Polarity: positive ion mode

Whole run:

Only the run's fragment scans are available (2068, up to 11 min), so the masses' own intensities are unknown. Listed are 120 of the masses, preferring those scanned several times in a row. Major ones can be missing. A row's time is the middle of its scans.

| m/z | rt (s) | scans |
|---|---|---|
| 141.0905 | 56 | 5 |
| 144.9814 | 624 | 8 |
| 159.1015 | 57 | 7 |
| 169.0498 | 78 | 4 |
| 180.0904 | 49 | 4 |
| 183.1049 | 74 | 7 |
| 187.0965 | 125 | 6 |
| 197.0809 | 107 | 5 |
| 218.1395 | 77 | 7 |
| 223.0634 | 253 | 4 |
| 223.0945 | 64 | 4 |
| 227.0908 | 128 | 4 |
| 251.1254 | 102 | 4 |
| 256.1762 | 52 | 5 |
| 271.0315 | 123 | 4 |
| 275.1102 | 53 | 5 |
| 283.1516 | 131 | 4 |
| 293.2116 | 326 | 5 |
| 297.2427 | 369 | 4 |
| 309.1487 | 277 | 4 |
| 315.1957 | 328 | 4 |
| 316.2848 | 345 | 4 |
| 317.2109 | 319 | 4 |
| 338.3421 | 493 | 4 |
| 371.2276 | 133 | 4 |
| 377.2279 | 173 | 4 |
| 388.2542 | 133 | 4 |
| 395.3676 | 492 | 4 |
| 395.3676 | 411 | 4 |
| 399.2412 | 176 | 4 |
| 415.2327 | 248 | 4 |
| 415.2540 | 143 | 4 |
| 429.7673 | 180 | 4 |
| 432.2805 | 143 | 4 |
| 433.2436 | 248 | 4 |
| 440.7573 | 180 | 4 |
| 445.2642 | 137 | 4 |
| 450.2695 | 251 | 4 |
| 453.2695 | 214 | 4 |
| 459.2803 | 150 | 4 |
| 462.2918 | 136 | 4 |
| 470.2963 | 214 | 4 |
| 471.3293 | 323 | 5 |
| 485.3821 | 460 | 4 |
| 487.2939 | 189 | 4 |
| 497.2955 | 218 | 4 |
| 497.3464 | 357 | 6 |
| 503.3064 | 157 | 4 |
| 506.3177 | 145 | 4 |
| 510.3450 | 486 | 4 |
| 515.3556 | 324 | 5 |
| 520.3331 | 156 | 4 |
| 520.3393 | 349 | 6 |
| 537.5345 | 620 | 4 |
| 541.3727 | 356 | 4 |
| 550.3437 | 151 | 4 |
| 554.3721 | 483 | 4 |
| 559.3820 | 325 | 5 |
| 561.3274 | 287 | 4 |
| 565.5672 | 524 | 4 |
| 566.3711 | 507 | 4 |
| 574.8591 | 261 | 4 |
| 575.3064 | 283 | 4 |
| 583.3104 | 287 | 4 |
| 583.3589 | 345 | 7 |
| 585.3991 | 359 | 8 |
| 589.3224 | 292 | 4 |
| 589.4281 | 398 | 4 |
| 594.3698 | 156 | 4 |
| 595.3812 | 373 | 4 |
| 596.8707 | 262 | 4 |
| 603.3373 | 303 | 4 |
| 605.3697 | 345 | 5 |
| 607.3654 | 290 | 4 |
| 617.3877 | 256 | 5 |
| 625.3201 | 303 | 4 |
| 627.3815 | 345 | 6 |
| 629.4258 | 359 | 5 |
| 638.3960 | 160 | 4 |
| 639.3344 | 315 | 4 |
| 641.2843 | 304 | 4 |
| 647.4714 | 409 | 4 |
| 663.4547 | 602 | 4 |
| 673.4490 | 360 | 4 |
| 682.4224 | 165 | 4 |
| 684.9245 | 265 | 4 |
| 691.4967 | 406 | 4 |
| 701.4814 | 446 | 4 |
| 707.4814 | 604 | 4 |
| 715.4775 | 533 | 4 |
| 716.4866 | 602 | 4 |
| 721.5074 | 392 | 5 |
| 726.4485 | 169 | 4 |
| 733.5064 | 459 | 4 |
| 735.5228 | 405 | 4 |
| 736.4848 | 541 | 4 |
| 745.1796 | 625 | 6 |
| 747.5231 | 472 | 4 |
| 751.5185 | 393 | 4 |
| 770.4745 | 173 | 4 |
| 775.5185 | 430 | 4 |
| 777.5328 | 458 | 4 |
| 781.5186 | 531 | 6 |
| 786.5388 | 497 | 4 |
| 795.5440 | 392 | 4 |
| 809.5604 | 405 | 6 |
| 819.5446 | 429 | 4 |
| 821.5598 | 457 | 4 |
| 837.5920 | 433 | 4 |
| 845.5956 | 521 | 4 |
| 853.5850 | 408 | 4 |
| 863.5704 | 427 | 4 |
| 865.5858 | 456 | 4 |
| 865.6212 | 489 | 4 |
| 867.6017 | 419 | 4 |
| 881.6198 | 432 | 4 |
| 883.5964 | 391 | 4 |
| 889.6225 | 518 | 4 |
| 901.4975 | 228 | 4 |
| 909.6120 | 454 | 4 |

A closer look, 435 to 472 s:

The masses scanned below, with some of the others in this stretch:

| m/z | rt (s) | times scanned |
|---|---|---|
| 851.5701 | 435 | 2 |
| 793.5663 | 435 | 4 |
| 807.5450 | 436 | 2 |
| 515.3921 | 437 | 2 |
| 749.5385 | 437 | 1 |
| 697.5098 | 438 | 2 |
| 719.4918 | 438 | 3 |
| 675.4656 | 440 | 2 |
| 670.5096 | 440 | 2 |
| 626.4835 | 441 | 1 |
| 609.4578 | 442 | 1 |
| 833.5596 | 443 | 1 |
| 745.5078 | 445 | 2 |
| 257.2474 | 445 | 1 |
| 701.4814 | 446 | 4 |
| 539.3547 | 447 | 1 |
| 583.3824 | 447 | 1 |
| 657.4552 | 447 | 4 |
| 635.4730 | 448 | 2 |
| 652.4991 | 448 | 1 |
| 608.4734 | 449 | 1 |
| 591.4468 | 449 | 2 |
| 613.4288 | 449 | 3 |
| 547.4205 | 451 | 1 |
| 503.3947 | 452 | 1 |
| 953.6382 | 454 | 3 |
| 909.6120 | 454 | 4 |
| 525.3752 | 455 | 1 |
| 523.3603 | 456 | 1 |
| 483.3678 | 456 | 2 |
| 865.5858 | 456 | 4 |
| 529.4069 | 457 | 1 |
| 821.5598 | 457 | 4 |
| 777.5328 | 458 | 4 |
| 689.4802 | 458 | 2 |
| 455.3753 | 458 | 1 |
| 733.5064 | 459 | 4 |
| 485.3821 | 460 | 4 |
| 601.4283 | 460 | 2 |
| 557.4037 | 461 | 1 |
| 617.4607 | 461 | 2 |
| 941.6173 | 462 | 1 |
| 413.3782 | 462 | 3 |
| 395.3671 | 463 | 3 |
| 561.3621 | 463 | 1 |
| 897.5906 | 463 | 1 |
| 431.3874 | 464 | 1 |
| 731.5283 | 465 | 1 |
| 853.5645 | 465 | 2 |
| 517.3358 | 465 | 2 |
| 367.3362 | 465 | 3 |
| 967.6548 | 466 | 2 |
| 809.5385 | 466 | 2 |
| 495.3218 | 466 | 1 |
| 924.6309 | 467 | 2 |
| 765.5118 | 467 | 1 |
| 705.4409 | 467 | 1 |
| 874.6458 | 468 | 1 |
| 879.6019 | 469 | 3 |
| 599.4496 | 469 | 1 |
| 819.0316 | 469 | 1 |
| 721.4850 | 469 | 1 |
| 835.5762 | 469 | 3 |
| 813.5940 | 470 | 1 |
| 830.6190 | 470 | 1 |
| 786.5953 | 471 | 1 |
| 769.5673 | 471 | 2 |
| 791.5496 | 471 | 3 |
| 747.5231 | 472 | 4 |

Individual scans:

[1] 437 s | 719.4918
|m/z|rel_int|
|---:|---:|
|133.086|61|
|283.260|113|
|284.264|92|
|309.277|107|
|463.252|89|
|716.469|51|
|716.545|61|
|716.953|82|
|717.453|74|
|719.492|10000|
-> Ion formula probably C36H72NaO12+. A better scan would help confirm this.

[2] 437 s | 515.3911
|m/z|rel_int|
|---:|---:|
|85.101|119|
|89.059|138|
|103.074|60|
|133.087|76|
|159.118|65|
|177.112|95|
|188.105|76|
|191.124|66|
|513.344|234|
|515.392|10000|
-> Ion formula probably C27H56NaO7+. A better scan would help confirm this.

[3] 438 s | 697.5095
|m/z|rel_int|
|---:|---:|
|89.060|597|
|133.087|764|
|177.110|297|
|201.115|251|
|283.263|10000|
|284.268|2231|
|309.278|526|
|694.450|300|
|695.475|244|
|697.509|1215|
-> Ion formula probably C36H73O12+. This ion alone may not settle the call. Confidence 0.81.
Assigned peaks:
m/z 697.509 C36H73O12+ precursor
m/z 309.278 C20H37O2+
m/z 283.263 C18H35O2+
m/z 89.060 C4H9O2+

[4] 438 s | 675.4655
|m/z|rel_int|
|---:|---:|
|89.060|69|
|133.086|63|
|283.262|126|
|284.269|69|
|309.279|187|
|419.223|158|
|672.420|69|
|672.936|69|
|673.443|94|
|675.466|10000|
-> Tentatively CCCCCCCCCCCCCCCC(=O)OCCOCCOCCOCCOCCOCCOCCOCCOCCO or a related isomer (C34H68O11, [M+Na]+). Confidence 0.66.
Assigned peaks:
m/z 675.466 C34H68NaO11+ precursor
m/z 419.223 C18H36NaO9+
m/z 309.279 C20H37O2+
m/z 283.262 C18H35O2+
m/z 89.060 C4H9O2+

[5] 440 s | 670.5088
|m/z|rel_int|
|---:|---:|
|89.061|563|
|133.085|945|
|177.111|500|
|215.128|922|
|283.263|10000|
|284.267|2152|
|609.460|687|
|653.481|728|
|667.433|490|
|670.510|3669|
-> Comes out with scan 4, and the two masses fit one molecule, C34H68O11, as [M+Na]+ there and [M+NH4]+ here. Tentatively CCCCCCCCCCCCCCCC(=O)OCCOCCOCCOCCOCCOCCOCCOCCOCCO or a related isomer (C34H68O11, [M+NH4]+). Confidence 0.68.
Assigned peaks:
m/z 670.510 C34H72NO11+ precursor
m/z 653.481 C34H69O11+
m/z 283.263 C18H35O2+
m/z 215.128 C11H19O4+

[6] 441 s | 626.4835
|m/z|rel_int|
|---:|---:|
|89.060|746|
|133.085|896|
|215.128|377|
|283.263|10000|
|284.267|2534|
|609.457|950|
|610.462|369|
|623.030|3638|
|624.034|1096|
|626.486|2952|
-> Tentatively CCCCCCCCCCCCCCCC(=O)OCCOCCOCCOCCOCCOCCOCCOCCO or a related isomer (C32H64O10, [M+NH4]+). Confidence 0.70.
Assigned peaks:
m/z 626.486 C32H68NO10+ precursor
m/z 609.457 C32H65O10+
m/z 283.263 C18H35O2+
m/z 89.060 C4H9O2+

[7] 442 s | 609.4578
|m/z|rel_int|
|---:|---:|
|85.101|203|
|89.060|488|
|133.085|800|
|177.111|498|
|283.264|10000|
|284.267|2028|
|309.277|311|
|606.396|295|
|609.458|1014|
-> Comes out with scan 6, and together they fit one molecule, C32H64O10, as [M+NH4]+ there and [M+H]+ here. Likely CCCCCCCCCCCCCCCC(=O)OCCOCCOCCOCCOCCOCCOCCOCCO or a close isomer (C32H64O10, [M+H]+). Confidence 0.73. Class: Fatty Acyls.
Assigned peaks:
m/z 609.458 C32H65O10+ precursor
m/z 283.264 C18H35O2+
m/z 177.111 C8H17O4+
m/z 89.060 C4H9O2+

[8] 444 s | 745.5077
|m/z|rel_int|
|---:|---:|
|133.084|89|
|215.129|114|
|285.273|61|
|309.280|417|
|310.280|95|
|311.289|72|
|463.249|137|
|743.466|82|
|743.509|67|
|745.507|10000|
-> The ion is C38H74NaO12+. A better scan would help confirm this.

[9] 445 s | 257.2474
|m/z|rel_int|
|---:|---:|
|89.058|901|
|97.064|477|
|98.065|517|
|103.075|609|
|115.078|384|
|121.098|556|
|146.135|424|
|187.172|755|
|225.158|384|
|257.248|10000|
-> The ion is C16H33O2+.

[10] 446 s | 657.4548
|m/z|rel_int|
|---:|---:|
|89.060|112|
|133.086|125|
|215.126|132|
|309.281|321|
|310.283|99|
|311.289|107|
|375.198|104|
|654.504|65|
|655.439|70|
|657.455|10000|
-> The ion is C34H66NaO10+. A better scan would help confirm this.

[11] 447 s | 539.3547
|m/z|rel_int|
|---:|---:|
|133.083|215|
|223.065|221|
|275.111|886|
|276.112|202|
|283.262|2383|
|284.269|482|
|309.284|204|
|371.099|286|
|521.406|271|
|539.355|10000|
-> Ion formula probably C28H52NaO8+. Confidence 0.83.
Assigned peaks:
m/z 539.355 C28H52NaO8+ precursor
m/z 283.262 C18H35O2+
m/z 275.111 C12H19O7+

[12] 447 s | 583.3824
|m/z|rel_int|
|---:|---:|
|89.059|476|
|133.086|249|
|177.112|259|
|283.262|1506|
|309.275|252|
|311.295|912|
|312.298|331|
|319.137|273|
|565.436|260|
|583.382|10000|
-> Fragments with one fitting formula: 89.059 C4H9O2+. Often a marker: 89.059 (polyethylene glycol unit); isomers are possible. No confident formula. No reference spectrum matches.

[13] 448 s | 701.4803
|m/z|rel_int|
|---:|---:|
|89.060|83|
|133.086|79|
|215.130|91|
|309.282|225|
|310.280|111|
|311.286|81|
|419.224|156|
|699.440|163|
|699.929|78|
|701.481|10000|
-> Ion formula probably C36H70NaO11+. A better scan would help confirm this.

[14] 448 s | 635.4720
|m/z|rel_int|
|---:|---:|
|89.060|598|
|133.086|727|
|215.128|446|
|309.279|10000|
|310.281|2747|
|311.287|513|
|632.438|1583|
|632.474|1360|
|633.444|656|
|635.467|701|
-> Tentatively CCCCCCCCC=CCCCCCCCC(=O)OCCOCCOCCOCCOCCOCCOCCOCCO or a related isomer (C34H66O10, [M+H]+). Confidence 0.53.
Assigned peaks:
m/z 635.467 C34H67O10+ precursor
m/z 309.279 C20H37O2+
m/z 215.128 C11H19O4+

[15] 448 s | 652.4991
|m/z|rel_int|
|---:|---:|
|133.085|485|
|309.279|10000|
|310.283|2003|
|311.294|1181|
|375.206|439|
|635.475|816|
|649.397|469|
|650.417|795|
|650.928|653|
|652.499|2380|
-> Comes out with scan 14, and the two masses fit one molecule, C34H66O10, as [M+H]+ there and [M+NH4]+ here. Tentatively CCCCCCCCC=CCCCCCCCC(=O)OCCOCCOCCOCCOCCOCCOCCOCCO or a related isomer (C34H66O10, [M+NH4]+). Confidence 0.57. Class: Fatty Acyls.
Assigned peaks:
m/z 652.499 C34H70NO10+ precursor
m/z 311.294 C20H39O2+
m/z 309.279 C20H37O2+

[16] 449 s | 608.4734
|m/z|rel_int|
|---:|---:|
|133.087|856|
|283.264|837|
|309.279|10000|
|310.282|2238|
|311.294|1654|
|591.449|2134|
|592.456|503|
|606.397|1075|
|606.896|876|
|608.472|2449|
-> Ion formula probably C32H66NO9+. This ion alone may not settle the call. Confidence 0.81.
Assigned peaks:
m/z 608.472 C32H66NO9+ precursor
m/z 311.294 C20H39O2+
m/z 309.279 C20H37O2+
m/z 283.264 C18H35O2+

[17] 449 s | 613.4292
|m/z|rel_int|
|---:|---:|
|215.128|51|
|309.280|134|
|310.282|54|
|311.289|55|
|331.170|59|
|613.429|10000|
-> C32H62NaO9+; most likely C32H62O9 as [M+Na]+. No structure assigned. Confidence 0.75.
Assigned peaks:
m/z 613.429 C32H62NaO9+ precursor
m/z 309.280 C20H37O2+
m/z 215.128 C11H19O4+
Structure candidates for C32H62O9 [M+Na]+, most likely first:
CCCCCCCCC=CCCCCCCCC(=O)OCCOCCOCCOCCOCCOCCOCCO (in silico), p=0.19
none of these, p=0.81

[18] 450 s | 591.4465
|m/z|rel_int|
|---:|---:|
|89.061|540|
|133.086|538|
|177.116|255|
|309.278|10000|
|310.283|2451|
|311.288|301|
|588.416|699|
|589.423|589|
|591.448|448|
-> Appears at about the same time as scan 17, and the two masses fit one molecule, C32H62O9, as [M+Na]+ there and [M+H]+ here. That would make the ion C32H63O9+.
Assigned peaks:
m/z 591.448 C32H63O9+ precursor
m/z 309.278 C20H37O2+
Structure candidates for C32H62O9 [M+H]+, most likely first:
CCCCCCCCC=CCCCCCCCC(=O)OCCOCCOCCOCCOCCOCCOCCO (in silico), p=0.18
none of these, p=0.82

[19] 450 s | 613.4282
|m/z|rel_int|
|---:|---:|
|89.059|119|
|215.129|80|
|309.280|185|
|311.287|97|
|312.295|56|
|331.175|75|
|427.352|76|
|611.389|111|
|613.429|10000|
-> The ion is C32H62NaO9+. A better scan would help confirm this.

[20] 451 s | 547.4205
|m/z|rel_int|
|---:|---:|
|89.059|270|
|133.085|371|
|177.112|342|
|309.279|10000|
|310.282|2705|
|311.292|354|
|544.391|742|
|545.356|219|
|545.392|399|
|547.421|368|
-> Tentatively CCCCCCCCC=CCCCCCCCC(=O)OCCOCCOCCOCCOCCOCCO or a related isomer (C30H58O8, [M+H]+). Confidence 0.54. Class: Fatty Acyls.
Assigned peaks:
m/z 547.421 C30H59O8+ precursor
m/z 309.279 C20H37O2+

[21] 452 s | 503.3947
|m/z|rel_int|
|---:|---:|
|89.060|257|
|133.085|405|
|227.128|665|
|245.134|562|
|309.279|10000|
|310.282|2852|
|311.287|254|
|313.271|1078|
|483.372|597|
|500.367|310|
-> C28H55O7+; most likely C28H54O7 as [M+H]+. No structure assigned. This ion alone may not settle the call. Confidence 0.82.
Assigned peaks:
m/z 309.279 C20H37O2+
m/z 227.128 C12H19O4+

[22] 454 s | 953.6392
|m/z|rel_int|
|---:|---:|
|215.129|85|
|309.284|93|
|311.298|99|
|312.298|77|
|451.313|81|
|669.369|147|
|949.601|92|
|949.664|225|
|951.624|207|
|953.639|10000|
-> No confident formula. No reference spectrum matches.

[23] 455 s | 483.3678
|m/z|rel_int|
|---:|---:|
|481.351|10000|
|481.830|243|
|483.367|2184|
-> Ion formula probably C28H51O6+. A better scan would help confirm this.

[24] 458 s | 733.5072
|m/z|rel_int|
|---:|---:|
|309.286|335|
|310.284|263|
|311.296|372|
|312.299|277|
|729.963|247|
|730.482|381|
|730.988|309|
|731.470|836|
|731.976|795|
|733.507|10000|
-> No confident formula. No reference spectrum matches.

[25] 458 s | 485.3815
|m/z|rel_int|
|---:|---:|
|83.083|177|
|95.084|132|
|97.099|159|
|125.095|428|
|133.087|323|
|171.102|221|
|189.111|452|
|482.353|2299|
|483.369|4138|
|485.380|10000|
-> Ion formula probably C26H54NaO6+. A better scan would help confirm this.

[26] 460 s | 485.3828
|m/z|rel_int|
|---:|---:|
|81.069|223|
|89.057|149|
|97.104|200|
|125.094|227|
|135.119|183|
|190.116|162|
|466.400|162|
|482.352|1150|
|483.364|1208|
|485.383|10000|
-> Ion formula probably C26H54NaO6+. A better scan would help confirm this.

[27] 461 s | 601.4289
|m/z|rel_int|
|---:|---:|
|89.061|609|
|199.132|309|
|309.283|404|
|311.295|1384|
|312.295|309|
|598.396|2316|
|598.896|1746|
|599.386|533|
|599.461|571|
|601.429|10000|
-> No confident formula. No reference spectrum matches.

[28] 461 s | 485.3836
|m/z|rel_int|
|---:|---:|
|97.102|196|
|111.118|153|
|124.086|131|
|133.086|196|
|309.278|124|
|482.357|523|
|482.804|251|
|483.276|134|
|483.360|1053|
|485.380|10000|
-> Fragments with one fitting formula: 124.086 C6H10N3+, 97.102 C7H13+. No confident formula. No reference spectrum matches.

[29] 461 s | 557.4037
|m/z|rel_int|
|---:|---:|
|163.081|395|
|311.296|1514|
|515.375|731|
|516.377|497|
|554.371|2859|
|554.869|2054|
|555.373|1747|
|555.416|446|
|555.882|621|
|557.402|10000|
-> No confident formula. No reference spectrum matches.

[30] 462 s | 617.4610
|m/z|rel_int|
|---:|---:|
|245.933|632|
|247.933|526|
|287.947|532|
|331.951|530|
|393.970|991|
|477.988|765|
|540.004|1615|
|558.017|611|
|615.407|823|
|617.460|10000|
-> Ion formula probably C32H66NaO9+. This ion alone may not settle the call.

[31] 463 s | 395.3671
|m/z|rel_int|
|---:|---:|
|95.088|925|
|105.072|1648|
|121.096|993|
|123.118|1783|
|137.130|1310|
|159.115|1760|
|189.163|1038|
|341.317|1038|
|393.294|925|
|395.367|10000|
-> Ion formula probably C29H47+.

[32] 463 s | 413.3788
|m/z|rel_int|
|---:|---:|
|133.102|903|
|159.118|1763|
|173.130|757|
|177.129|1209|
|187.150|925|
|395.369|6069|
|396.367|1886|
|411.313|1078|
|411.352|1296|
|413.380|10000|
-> No confident formula. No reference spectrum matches.

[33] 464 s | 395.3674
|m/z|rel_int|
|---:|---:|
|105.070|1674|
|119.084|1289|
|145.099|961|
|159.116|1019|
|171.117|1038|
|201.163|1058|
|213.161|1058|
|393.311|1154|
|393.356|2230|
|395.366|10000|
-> The ion is C29H47+. A better scan would help confirm this.

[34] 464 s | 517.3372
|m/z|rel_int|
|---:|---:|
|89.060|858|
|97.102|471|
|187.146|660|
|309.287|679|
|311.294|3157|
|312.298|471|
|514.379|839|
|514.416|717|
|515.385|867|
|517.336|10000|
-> Ion formula probably C27H49O9+. A better scan would help confirm this.

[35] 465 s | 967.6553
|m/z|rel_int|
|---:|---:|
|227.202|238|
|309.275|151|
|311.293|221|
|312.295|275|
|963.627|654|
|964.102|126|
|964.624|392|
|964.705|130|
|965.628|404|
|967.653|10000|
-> Ion formula probably C48H96NaO17+. This ion alone may not settle the call.

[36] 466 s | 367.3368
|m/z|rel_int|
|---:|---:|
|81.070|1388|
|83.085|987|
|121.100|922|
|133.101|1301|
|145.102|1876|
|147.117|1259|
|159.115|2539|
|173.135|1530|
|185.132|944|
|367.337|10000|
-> Ion formula probably C27H43+.

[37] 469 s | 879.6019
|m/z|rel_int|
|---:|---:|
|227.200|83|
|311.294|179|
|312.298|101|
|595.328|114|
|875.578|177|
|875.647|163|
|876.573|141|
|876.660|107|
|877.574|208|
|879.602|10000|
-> Ion formula probably C44H88NaO15+. This ion alone may not settle the call.

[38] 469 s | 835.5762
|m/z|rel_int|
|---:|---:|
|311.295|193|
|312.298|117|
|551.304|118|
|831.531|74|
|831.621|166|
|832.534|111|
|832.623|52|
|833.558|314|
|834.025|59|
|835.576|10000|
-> Ion formula probably C42H84NaO14+. This ion alone may not settle the call.

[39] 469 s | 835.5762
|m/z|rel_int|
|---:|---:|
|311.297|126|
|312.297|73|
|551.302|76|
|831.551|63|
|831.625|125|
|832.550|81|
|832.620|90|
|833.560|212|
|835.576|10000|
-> Ion formula probably C42H84NaO14+. This ion alone may not settle the call.

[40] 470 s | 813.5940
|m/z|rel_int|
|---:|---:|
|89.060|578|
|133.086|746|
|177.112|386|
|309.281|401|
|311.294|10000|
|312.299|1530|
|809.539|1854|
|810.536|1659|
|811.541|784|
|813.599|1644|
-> Tentatively CCCCCCCCCCCCCCCCCC(=O)OCCOCCOCCOCCOCCOCCOCCOCCOCCOCCOCCOCCO or a related isomer (C42H84O14, [M+H]+). A better scan would help confirm this. Confidence 0.54.
Assigned peaks:
m/z 813.599 C42H85O14+ precursor
m/z 311.294 C20H39O2+
m/z 89.060 C4H9O2+

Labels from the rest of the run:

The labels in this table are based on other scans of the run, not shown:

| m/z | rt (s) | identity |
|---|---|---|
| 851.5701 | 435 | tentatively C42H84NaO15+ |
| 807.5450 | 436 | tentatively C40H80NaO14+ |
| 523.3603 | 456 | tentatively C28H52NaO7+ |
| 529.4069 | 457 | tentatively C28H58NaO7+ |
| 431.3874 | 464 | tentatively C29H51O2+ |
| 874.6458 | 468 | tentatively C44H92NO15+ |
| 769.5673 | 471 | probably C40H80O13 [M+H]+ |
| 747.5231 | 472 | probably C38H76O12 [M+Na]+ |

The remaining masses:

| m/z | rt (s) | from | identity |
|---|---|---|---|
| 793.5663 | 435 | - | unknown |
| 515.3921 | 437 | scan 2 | tentatively C27H56NaO7+, in a PEG-type series, so probably a contaminant |
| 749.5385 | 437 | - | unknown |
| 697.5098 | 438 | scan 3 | tentatively C36H73O12+ |
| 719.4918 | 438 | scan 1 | tentatively C36H72NaO12+ |
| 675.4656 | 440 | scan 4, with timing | probably [M+Na]+ of the molecule that gives 670.5096 (C34H68O11), usually a lab contaminant |
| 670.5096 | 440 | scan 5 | tentatively CCCCCCCCCCCCCCCC(=O)OCCOCCOCCOCCOCCOCCOCCOCCOCCO or an isomer, C34H68O11 [M+NH4]+, usually a lab contaminant |
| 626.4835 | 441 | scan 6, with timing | probably [M+NH4]+ of the molecule that gives 609.4578 (C32H64O10), usually a lab contaminant |
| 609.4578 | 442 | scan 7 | likely CCCCCCCCCCCCCCCC(=O)OCCOCCOCCOCCOCCOCCOCCOCCO or an isomer, C32H64O10 [M+H]+, usually a lab contaminant |
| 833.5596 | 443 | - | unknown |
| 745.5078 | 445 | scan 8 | probably C38H74NaO12+ |
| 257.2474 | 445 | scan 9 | probably C16H33O2+ |
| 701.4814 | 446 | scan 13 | tentatively C36H70NaO11+ |
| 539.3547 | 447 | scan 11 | tentatively C28H52NaO8+ |
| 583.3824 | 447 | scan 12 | unknown |
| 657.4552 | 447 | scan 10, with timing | probably [M+Na]+ of the molecule that gives 635.4730 (C34H66O10), usually a lab contaminant |
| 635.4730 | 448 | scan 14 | tentatively CCCCCCCCC=CCCCCCCCC(=O)OCCOCCOCCOCCOCCOCCOCCOCCO or an isomer, C34H66O10 [M+H]+, usually a lab contaminant |
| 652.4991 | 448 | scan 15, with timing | probably [M+NH4]+ of the molecule that gives 635.4730 (C34H66O10), usually a lab contaminant |
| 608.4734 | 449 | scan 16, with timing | probably [M+NH4]+ of the molecule that gives 591.4468 (C32H62O9) |
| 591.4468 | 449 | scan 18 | probably C32H62O9 [M+H]+ |
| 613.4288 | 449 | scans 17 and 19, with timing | probably [M+Na]+ of the molecule that gives 591.4468 (C32H62O9) |
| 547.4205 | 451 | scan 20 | tentatively CCCCCCCCC=CCCCCCCCC(=O)OCCOCCOCCOCCOCCOCCO or an isomer, C30H58O8 [M+H]+, usually a lab contaminant |
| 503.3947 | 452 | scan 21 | probably C28H54O7 [M+H]+ |
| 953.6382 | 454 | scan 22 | unknown |
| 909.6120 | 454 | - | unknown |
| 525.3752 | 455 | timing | probably [M+Na]+ of the molecule that gives 503.3947 (C28H54O7) |
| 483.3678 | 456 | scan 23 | tentatively C28H51O6+ |
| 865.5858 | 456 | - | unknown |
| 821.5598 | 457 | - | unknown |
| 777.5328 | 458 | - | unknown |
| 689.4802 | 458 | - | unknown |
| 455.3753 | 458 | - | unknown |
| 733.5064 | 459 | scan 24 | unknown |
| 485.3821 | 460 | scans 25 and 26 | tentatively C26H54NaO6+ |
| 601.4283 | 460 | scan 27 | unknown |
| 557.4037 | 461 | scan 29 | unknown |
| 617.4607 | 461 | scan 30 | tentatively C32H66NaO9+ |
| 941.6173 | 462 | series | probably a PEG-type polymer or detergent, in a series 44.026 Da apart in neutral mass |
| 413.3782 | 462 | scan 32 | unknown |
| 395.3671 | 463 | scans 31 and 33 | tentatively C29H47+ |
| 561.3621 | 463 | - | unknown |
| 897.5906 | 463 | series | probably a PEG-type polymer or detergent, in a series 44.026 Da apart in neutral mass |
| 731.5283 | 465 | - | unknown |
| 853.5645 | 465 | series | probably a PEG-type polymer or detergent, in a series 44.026 Da apart in neutral mass |
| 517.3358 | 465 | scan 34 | tentatively C27H49O9+ |
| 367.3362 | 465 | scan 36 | tentatively C27H43+ |
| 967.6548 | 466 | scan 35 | tentatively C48H96NaO17+ |
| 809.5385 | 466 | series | probably a PEG-type polymer or detergent, in a series 44.026 Da apart in neutral mass |
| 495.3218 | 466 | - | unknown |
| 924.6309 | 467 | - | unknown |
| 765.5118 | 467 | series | probably a PEG-type polymer or detergent, in a series 44.026 Da apart in neutral mass |
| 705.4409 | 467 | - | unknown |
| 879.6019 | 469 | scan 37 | tentatively C44H88NaO15+ |
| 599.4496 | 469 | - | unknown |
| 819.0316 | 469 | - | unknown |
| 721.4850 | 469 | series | probably a PEG-type polymer or detergent, in a series 44.026 Da apart in neutral mass |
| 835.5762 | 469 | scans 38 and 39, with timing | probably [M+Na]+ of the molecule that gives 813.5940 (C42H84O14), usually a lab contaminant |
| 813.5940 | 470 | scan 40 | tentatively CCCCCCCCCCCCCCCCCC(=O)OCCOCCOCCOCCOCCOCCOCCOCCOCCOCCOCCOCCO or an isomer, C42H84O14 [M+H]+, usually a lab contaminant |
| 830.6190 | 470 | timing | probably [M+NH4]+ of the molecule that gives 813.5940 (C42H84O14), usually a lab contaminant |
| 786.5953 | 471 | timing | probably [M+NH4]+ of the molecule that gives 769.5673 (C40H80O13) |
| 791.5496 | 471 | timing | probably [M+Na]+ of the molecule that gives 769.5673 (C40H80O13) |

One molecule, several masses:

- At 440 s, 2 masses probably come from one molecule, tentatively CCCCCCCCCCCCCCCC(=O)OCCOCCOCCOCCOCCOCCOCCOCCOCCO or an isomer (C34H68O11), usually a lab contaminant: 670.5096 [M+NH4]+ and 675.4656 [M+Na]+.
- At 442 s, 2 masses probably come from one molecule, likely CCCCCCCCCCCCCCCC(=O)OCCOCCOCCOCCOCCOCCOCCOCCO or an isomer (C32H64O10), usually a lab contaminant: 609.4578 [M+H]+ and 626.4835 [M+NH4]+.
- At 448 s, 3 masses probably come from one molecule, tentatively CCCCCCCCC=CCCCCCCCC(=O)OCCOCCOCCOCCOCCOCCOCCOCCO or an isomer (C34H66O10), usually a lab contaminant: 635.4730 [M+H]+, 657.4552 [M+Na]+ and 652.4991 [M+NH4]+.
- At 449 s, 3 masses probably come from one molecule, C32H62O9: 591.4468 [M+H]+, 613.4288 [M+Na]+ and 608.4734 [M+NH4]+.
- At 452 s, 2 masses probably come from one molecule, C28H54O7: 503.3947 [M+H]+ and 525.3752 [M+Na]+.
- At 470 s, 3 masses probably come from one molecule, tentatively CCCCCCCCCCCCCCCCCC(=O)OCCOCCOCCOCCOCCOCCOCCOCCOCCOCCOCCOCCO or an isomer (C42H84O14), usually a lab contaminant: 813.5940 [M+H]+, 835.5762 [M+Na]+ and 830.6190 [M+NH4]+.
- At 471 s, 3 masses probably come from one molecule, C40H80O13: 769.5673 [M+H]+, 791.5496 [M+Na]+ and 786.5953 [M+NH4]+.